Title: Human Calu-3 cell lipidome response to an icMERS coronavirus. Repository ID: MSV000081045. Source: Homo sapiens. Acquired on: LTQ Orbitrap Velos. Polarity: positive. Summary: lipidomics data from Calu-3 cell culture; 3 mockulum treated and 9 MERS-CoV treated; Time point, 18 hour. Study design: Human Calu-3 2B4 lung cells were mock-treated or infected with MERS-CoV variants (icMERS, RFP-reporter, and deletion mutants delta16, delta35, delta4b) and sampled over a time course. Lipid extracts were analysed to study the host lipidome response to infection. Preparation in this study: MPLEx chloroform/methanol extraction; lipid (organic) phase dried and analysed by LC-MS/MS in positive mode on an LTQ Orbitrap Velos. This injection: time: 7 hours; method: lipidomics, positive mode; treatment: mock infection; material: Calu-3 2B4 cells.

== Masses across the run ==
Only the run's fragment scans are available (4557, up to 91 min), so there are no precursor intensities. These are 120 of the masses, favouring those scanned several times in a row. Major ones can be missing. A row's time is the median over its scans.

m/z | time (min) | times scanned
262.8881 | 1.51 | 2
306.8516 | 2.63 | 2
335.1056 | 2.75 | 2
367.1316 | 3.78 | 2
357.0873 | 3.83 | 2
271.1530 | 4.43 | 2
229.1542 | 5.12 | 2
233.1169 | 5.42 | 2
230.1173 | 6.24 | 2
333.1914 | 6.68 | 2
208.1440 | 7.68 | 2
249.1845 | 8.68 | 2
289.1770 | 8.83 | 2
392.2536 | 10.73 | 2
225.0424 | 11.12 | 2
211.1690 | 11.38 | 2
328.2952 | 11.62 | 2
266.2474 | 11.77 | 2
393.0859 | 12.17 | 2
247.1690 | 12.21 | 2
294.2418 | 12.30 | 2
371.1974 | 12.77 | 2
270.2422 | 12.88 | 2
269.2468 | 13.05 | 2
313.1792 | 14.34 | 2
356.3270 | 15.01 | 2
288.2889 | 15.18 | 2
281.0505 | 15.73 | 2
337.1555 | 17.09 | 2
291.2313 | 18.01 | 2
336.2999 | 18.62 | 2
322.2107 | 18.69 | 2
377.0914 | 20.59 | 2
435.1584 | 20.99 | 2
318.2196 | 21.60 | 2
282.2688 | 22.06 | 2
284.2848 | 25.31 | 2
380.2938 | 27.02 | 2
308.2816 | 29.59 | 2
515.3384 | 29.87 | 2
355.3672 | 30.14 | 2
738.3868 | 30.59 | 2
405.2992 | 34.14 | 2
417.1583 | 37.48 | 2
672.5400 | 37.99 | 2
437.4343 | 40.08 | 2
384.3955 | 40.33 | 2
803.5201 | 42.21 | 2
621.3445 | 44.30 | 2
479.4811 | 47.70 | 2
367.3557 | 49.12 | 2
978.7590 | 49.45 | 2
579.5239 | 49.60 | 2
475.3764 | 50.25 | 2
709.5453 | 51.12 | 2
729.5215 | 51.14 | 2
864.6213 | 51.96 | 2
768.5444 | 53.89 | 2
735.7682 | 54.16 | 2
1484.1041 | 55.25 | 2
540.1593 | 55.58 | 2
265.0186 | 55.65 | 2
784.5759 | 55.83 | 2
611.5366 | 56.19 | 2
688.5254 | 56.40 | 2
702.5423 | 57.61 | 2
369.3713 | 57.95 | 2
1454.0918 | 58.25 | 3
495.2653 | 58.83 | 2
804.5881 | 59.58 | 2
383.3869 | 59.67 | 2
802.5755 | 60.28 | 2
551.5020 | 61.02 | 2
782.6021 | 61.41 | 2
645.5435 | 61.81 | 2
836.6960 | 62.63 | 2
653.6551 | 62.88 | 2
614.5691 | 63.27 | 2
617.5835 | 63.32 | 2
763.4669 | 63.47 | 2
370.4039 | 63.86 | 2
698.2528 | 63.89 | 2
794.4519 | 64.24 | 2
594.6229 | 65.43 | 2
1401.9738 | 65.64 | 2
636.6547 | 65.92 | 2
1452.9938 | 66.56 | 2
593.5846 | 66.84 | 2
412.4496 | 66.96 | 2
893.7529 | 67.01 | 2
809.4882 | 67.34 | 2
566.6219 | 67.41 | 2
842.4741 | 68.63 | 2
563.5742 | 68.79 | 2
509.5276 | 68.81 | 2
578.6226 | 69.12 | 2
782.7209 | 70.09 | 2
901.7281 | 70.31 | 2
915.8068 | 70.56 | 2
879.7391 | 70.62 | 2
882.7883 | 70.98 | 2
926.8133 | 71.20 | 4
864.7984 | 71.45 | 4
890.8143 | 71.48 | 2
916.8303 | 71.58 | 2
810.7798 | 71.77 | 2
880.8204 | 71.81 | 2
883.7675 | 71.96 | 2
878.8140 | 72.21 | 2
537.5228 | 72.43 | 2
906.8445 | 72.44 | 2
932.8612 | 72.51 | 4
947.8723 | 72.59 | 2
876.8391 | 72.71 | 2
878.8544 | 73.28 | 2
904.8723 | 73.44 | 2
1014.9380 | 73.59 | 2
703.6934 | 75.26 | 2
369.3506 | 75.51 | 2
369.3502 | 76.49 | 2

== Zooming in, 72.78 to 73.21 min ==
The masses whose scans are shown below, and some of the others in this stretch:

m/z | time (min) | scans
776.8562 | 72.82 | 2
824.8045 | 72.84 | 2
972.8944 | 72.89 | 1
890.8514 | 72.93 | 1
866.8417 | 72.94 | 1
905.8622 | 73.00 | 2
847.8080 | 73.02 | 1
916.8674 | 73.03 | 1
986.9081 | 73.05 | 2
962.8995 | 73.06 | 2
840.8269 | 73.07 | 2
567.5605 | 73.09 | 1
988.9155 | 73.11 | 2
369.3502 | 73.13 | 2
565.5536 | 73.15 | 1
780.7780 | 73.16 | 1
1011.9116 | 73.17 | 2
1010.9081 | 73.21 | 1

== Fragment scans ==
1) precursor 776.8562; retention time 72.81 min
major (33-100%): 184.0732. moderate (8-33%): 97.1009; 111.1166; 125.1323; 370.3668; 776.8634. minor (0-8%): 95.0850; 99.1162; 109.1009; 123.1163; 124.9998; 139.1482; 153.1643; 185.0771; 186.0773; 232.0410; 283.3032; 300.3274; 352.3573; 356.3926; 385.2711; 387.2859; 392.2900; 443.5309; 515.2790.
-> Low-mass fragments fit 125.1323 C9H17+, 111.1166 C8H15+, 97.1009 C7H13+.

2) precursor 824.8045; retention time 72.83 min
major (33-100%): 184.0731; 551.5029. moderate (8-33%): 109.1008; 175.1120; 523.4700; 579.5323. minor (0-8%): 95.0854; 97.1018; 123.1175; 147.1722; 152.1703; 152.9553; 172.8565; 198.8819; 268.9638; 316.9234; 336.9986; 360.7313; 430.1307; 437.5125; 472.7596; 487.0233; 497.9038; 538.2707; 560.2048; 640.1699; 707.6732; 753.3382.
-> Low-mass fragments fit 109.1008 C8H13+, 95.0854 C7H11+.

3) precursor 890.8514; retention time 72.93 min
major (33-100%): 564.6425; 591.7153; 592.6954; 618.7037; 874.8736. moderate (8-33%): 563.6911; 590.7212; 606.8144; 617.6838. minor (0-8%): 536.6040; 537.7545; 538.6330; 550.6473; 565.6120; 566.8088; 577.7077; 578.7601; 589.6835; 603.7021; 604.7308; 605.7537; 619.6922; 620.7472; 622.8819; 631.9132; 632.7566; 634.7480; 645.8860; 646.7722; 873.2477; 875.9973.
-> Tentative composition C57H112NO5+. A better scan would help confirm this.

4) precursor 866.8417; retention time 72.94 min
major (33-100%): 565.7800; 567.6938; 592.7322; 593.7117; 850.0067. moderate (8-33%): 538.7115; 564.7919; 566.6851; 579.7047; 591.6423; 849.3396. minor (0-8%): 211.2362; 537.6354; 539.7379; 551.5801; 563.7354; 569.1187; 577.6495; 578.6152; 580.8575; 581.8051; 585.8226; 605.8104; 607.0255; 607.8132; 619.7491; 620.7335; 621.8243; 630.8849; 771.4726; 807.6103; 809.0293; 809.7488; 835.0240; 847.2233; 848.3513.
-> Tentative composition C55H110NO5+. What was isolated is the M+2 isotope of that ion.

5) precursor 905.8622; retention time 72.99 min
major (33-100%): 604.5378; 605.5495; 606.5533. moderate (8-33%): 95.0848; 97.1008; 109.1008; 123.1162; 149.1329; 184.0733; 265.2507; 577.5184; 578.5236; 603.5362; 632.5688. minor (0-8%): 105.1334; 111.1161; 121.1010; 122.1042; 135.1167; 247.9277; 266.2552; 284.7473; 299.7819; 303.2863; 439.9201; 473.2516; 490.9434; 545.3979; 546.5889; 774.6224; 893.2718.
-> Tentative composition C57H113N2O5+. A better scan would help confirm this.

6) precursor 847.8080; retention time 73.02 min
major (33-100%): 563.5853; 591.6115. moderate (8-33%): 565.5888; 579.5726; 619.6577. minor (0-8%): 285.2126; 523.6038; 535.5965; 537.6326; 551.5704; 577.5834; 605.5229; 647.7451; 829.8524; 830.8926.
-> Tentative composition C55H107O5+. A better scan would help confirm this.

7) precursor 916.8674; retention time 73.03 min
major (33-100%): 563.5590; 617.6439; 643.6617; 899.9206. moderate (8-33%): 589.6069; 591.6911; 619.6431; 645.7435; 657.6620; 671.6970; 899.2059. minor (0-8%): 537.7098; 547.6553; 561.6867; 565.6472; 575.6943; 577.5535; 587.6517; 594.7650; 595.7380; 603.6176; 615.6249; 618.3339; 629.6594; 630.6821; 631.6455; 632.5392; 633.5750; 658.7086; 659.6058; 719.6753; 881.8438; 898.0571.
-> Tentative composition C59H114NO5+. A better scan would help confirm this.

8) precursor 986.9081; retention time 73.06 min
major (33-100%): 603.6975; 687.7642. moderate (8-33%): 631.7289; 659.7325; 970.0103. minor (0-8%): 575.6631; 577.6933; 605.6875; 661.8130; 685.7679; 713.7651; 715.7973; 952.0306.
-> Composition C63H120NO6+; not identified further. A better scan would help confirm this.

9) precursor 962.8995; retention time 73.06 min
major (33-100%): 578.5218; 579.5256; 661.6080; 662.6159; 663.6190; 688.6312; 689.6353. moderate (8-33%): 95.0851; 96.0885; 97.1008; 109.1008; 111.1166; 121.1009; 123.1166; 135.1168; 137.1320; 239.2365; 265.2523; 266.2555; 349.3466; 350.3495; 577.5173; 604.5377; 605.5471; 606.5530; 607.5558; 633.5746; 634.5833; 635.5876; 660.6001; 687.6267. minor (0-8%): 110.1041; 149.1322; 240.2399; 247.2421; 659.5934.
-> Tentative composition C61H118NO6+. What was isolated is the M+2 isotope of that ion.

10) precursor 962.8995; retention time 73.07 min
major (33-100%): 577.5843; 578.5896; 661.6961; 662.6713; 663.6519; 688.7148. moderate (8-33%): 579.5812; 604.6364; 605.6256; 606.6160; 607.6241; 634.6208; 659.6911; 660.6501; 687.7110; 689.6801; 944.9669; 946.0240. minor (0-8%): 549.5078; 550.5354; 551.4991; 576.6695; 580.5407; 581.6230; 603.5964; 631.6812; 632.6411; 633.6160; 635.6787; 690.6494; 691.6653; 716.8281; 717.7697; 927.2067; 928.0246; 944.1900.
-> Composition C61H118NO6+; not identified further. What was isolated is the M+2 isotope of that ion.

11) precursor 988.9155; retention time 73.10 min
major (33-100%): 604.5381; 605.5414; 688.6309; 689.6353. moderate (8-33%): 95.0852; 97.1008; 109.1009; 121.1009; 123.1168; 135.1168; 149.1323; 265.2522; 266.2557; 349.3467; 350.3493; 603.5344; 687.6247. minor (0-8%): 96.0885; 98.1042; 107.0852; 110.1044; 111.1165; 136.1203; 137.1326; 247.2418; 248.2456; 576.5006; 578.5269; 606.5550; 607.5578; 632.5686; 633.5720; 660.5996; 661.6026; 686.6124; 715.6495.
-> Tentative composition C63H120NO6+. What was isolated is the M+2 isotope of that ion.

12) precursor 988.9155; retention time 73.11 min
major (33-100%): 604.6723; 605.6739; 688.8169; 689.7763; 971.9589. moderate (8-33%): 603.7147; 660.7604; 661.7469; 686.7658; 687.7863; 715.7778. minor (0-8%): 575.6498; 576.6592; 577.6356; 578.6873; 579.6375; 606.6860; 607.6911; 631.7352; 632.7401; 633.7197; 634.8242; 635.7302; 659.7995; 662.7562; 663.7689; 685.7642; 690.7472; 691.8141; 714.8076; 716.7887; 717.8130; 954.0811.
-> Tentative composition C63H120NO6+. What was isolated is the M+2 isotope of that ion.

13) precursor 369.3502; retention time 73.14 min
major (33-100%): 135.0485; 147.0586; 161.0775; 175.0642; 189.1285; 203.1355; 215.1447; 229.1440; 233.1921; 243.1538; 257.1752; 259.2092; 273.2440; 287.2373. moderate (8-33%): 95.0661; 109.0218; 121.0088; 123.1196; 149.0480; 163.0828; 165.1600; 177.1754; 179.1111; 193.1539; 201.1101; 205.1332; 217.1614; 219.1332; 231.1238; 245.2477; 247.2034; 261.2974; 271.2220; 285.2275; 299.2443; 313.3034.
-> Composition C27H45+; not identified further. A better scan would help confirm this. Some main peaks are unassigned, so the spectrum may be mixed.

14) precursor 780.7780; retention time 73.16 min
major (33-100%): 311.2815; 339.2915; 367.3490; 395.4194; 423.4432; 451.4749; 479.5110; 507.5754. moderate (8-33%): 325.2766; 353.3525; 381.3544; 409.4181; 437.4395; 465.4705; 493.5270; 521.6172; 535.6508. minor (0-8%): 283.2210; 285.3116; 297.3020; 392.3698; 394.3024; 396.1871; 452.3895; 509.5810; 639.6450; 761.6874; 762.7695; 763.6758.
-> Tentative composition C50H102NO4+. A better scan would help confirm this.

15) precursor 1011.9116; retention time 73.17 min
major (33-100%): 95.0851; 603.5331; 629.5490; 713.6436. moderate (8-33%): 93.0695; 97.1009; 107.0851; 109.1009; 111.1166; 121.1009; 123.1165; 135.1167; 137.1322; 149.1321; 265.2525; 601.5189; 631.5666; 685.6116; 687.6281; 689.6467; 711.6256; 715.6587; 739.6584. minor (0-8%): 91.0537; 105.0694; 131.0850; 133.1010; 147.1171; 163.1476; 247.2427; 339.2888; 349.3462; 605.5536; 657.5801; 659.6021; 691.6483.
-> Tentative composition C65H120NO6+.

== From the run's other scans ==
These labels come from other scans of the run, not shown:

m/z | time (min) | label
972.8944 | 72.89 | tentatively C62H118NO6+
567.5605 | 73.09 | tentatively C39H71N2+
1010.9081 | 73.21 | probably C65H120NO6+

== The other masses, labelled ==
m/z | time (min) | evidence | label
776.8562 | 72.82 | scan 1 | no label
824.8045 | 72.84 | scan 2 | no label
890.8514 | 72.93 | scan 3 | tentatively C57H112NO5+
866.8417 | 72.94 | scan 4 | perhaps an isotope peak of C55H110NO5+
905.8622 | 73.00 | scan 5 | tentatively C57H113N2O5+
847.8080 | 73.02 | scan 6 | tentatively C55H107O5+
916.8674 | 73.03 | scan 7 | tentatively C59H114NO5+
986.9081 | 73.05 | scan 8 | probably C63H120NO6+
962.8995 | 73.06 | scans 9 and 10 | perhaps an isotope peak of C61H118NO6+
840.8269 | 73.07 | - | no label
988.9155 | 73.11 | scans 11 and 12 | perhaps an isotope peak of C63H120NO6+
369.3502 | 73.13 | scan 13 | probably C27H45+ (the spectrum may be mixed)
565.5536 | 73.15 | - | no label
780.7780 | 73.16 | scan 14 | tentatively C50H102NO4+
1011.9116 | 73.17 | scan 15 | perhaps an isotope peak of C65H120NO6+